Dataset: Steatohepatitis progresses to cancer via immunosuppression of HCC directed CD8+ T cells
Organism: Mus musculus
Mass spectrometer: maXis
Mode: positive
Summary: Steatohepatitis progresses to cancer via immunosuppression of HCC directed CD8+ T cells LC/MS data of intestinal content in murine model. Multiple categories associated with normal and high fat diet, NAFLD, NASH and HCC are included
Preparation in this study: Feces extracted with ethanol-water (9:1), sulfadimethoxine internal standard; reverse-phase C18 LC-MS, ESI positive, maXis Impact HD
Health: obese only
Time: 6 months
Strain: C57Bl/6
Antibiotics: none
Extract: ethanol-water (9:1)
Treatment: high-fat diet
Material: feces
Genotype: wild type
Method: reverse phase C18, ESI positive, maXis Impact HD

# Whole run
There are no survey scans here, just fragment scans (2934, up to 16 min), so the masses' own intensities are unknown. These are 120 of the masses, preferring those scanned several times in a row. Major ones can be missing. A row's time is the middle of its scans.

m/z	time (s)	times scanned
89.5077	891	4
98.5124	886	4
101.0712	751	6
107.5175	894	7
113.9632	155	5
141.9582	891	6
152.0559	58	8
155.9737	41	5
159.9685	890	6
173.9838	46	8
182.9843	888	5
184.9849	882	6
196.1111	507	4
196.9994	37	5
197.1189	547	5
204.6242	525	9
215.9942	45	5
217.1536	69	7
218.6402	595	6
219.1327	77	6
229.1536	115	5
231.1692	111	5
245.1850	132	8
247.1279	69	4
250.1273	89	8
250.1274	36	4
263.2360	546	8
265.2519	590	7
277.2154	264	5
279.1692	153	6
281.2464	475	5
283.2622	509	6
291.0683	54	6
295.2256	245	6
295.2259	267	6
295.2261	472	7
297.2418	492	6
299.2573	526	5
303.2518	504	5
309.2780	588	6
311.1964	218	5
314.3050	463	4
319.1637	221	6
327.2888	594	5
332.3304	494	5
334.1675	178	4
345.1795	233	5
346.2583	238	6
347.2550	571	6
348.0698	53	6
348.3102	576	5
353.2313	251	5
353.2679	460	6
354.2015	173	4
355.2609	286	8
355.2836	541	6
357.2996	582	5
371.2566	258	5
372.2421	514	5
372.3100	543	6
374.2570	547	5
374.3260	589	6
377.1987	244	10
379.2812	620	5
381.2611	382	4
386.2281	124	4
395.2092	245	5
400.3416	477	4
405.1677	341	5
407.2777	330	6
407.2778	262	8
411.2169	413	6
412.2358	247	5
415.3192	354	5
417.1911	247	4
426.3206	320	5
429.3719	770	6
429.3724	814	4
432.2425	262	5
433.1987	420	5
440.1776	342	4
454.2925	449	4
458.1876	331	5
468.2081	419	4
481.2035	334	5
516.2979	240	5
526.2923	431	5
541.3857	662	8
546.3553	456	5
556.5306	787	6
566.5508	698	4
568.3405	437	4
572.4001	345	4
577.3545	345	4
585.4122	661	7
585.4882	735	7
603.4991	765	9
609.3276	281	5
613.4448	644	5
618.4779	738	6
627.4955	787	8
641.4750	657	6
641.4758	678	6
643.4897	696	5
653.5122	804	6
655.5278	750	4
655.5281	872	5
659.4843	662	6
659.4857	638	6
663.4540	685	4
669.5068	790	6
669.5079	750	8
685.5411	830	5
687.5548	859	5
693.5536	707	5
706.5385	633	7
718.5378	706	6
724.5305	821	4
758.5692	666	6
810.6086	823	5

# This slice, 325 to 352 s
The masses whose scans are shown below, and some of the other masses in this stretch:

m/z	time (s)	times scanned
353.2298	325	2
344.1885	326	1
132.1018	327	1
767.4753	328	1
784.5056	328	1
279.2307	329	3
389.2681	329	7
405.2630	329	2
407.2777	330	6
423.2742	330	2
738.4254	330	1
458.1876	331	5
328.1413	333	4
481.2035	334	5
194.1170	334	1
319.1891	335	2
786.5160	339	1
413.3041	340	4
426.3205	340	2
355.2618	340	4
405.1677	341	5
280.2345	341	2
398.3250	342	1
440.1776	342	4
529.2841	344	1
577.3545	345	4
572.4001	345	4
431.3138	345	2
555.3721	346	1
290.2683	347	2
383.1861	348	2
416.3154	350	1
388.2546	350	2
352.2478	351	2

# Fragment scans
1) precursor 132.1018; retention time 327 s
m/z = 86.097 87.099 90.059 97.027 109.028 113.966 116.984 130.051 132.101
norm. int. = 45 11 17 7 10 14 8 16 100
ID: Mass differences fit CH2O2 to 86.097. The ion is C6H14NO2+. This scan alone may not settle the call.

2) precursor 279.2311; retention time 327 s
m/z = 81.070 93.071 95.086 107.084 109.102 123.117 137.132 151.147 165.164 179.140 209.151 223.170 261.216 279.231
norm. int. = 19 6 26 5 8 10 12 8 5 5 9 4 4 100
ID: Mass differences fit C4H8 to 223.170. The ion is C18H31O2+. (p = 1.00) Class: Fatty Acyls.

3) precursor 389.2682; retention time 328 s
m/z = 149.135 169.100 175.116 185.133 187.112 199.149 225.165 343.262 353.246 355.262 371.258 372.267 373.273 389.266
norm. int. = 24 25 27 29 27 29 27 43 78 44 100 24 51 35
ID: Mass differences fit H2O to 371.258, 2 H2O to 353.246, CH2O2 to 343.262. The ion is C24H37O4+.

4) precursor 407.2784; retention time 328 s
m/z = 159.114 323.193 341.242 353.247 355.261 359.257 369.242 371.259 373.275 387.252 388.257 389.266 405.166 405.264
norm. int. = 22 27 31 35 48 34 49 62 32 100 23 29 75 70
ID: Mass differences fit 2 H2O to 371.259, 3 H2O to 353.247. The ion is C24H39O5+.

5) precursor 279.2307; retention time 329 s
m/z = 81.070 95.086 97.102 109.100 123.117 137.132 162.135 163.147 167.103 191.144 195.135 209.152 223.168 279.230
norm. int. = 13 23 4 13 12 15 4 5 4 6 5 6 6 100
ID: Mass differences fit C4H8 to 223.168. The ion is C18H31O2+. (p = 1.00) Class: Fatty Acyls.

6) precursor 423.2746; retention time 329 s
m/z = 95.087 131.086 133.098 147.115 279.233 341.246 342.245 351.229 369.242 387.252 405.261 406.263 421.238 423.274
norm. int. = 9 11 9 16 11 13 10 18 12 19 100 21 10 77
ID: Mass differences fit 2 H2O to 387.252, 3 H2O to 369.242. Best ion formula, uncertain: C24H39O6+. (p = 0.81)

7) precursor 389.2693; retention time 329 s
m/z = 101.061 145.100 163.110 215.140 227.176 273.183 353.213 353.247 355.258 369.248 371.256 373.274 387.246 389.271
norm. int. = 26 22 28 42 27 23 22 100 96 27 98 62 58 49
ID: Mass differences fit 2 H2O to 353.247. Ion C24H37O4+, likely [M+H]+ of C24H36O4; structure open.

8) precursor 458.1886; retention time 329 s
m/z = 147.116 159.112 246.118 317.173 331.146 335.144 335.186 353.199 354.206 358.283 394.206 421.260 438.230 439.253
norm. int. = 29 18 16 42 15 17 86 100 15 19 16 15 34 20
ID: Low-mass fragments fit 147.116 C11H15+. No confident formula. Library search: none.

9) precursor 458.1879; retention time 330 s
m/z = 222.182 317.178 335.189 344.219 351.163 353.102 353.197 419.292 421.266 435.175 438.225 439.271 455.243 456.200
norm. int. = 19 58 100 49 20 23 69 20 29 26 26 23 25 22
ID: No confident formula. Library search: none.

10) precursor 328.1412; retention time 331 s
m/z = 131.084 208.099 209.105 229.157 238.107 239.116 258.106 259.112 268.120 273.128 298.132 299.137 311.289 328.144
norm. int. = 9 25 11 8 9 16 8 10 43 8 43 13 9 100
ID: Mass differences fit C2H4O2 to 268.120. No confident formula. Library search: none.

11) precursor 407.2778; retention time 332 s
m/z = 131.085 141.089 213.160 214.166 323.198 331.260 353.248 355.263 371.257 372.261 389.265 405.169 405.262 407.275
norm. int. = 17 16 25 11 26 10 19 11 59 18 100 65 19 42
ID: Mass differences fit 2 H2O to 371.257, 3 H2O to 353.248. Ion C24H39O5+, likely [M+H]+ of C24H38O5; structure open.

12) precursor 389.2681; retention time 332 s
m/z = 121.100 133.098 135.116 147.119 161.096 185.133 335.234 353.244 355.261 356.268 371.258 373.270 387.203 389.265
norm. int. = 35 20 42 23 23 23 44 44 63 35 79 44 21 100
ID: Mass differences fit H2O to 371.258. The ion is C24H37O4+.

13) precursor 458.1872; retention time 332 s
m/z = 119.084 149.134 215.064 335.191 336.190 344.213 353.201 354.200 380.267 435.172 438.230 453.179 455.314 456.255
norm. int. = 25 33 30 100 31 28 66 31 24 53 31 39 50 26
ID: No confident formula. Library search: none.

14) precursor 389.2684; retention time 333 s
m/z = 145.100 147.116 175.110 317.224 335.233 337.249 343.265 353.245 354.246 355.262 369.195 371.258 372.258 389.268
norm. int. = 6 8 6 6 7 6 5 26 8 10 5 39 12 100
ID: Mass differences fit H2O to 371.258. Ion C24H37O4+, likely [M+H]+ of C24H36O4; structure open.

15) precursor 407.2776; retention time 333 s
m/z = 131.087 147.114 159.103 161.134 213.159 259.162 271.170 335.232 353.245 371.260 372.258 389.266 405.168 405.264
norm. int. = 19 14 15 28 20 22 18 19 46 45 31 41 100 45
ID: Mass differences fit H2O to 389.266, 3 H2O to 353.245. Ion C24H39O5+, likely [M+H]+ of C24H38O5; structure open.

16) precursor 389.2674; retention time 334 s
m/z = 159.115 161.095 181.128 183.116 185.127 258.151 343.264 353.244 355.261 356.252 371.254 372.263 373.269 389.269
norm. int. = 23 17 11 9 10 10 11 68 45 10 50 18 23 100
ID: Ion C24H37O4+, likely [M+H]+ of C24H36O4; structure open.

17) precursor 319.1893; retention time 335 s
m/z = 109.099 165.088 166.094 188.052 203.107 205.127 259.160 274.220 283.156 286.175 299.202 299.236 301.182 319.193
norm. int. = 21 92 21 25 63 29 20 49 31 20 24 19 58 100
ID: No confident formula. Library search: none.

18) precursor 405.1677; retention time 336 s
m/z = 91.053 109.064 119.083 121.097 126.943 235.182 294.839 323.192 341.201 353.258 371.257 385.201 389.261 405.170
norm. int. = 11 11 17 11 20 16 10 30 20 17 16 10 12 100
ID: Low-mass fragments fit 121.097 C4H13N2O2+, 91.053 C7H7+. No confident formula. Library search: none.

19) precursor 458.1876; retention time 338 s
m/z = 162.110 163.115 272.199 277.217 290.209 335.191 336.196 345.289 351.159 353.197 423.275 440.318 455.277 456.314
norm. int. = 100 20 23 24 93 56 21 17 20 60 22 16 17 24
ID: No confident formula. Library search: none.

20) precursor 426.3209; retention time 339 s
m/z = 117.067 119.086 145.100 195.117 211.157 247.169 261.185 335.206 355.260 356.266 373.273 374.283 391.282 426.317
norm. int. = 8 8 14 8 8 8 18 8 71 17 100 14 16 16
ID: Ion C24H44NO5+, likely [M+NH4]+ of C24H40O5; structure open. (p = 0.90). Class: Steroids and steroid derivatives.
Structure candidates for C24H40O5 [M+NH4]+, most likely first: Muricholic acid, CC(CCC(=O)O)C1CCC2C3C(O)C(O)C4CC(O)CCC4(C)C3CCC12C, p=26%; cholic acid, CC(CCC(=O)O)C1CCC2C3C(O)CC4CC(O)CCC4(C)C3CC(O)C12C, p=7%; 1,3,12-Trihydroxycholan-24-oic acid, CC(CCC(=O)O)C1CCC2C3CCC4CC(O)CC(O)C4(C)C3CC(O)C12C, p=7%; 1beta,3alpha,7alpha-Trihydroxy-5beta-cholan-24-oic Acid, CC(CCC(=O)O)C1CCC2C3C(O)CC4CC(O)CC(O)C4(C)C3CCC12C, p=5%; something else, p=55%

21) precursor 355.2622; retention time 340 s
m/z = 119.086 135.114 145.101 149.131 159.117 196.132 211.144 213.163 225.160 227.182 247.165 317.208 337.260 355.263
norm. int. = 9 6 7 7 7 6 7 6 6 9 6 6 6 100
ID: Best ion formula, uncertain: C24H35O2+.

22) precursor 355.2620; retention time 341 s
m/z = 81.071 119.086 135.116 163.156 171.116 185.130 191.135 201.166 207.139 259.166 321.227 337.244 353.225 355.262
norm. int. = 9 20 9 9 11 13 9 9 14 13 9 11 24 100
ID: Best ion formula, uncertain: C24H35O2+.

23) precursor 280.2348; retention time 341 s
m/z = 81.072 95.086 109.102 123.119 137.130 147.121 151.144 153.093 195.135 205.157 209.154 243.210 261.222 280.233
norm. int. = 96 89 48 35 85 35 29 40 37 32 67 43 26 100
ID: Best ion formula, uncertain: C18H31O2+. What was isolated is the M+1 isotope of that ion.

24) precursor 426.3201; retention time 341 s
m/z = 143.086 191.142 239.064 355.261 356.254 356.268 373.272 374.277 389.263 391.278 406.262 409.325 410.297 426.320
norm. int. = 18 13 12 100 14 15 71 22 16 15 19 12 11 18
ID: Ion C24H44NO5+, likely [M+NH4]+ of C24H40O5; structure open. (p = 0.75) Class: Steroids and steroid derivatives.

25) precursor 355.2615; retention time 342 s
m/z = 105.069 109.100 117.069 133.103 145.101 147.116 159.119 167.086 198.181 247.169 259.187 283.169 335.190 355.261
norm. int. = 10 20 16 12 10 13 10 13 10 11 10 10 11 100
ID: Best ion formula, uncertain: C24H35O2+. Possibly formed in the source.

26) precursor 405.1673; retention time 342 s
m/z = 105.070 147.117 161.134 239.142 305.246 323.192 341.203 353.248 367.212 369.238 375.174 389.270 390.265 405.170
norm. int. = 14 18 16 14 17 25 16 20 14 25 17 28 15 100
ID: Low-mass fragments fit 147.117 C11H15+, 105.070 C8H9+. No confident formula. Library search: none.

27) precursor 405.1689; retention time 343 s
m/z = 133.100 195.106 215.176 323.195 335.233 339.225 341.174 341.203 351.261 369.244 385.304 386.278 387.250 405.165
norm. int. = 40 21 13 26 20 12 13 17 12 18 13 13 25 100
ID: Low-mass fragments fit 133.100 C10H13+. No confident formula. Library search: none.

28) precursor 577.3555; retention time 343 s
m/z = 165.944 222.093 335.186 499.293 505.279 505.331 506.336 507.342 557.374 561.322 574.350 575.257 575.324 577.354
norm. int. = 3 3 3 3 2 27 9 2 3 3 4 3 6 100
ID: Ion C27H54NaO11+, likely [M+Na]+ of C27H54O11; structure open. Another ion of the same compound would help confirm this. (p = 0.76)

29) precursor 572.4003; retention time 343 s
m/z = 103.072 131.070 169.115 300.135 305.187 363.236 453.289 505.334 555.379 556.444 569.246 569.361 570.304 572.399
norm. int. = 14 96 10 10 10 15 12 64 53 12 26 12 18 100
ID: Comes out with scan 28, and the two masses fit one molecule, C27H54O11, as [M+Na]+ there and [M+NH4]+ here. That would make the ion C27H58NO11+.

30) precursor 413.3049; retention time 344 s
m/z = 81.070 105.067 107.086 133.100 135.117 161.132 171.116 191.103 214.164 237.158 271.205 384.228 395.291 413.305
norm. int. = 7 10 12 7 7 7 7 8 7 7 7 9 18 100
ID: The ion is C27H41O3+.

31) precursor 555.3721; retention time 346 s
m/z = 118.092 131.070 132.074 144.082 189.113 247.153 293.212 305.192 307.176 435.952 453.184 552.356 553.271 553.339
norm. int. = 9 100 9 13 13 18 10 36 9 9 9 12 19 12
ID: Appears at about the same time as scan 28, and the two masses fit one molecule, C27H54O11, as [M+Na]+ there and [M+H]+ here. So this ion is probably C27H55O11+.

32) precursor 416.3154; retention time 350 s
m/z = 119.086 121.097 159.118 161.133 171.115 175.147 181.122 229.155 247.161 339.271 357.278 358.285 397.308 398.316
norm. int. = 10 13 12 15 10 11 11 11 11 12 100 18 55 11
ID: The ion is C26H42NO3+. (p = 0.90)

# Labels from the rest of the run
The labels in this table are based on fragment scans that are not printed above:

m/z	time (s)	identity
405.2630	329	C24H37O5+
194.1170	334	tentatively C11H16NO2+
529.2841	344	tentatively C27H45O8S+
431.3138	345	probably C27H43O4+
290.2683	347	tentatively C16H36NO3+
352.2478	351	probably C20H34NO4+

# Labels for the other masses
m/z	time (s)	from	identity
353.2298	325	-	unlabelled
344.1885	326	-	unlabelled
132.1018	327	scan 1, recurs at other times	probably C6H14NO2+ (perhaps background, or a peak's tail)
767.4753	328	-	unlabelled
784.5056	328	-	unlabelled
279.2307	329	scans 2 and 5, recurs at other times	C18H31O2+ (perhaps background, or a peak's tail)
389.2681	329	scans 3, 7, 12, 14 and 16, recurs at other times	probably C24H36O4 [M+H]+ (perhaps background, or a peak's tail)
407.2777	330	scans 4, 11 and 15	probably C24H38O5 [M+H]+
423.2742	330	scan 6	tentatively C24H39O6+
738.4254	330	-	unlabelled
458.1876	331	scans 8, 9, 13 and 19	unlabelled
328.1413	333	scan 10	unlabelled
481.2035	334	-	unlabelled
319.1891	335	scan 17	unlabelled
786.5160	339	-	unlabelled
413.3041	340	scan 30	probably C27H41O3+
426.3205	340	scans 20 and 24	probably C24H40O5 [M+NH4]+
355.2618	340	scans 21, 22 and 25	tentatively C24H35O2+
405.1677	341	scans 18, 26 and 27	unlabelled
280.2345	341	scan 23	perhaps an isotope peak of C18H31O2+
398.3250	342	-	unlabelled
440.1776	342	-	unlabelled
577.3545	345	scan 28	probably C27H54O11 [M+Na]+
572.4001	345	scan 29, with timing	probably [M+NH4]+ of the molecule that gives 577.3545 (C27H54O11)
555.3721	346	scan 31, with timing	probably [M+H]+ of the molecule that gives 577.3545 (C27H54O11)
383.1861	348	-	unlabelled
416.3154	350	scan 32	C26H42NO3+
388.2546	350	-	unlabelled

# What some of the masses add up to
- At 345 s, 3 masses probably come from one molecule, C27H54O11: 577.3545 [M+Na]+, 555.3721 [M+H]+ and 572.4001 [M+NH4]+.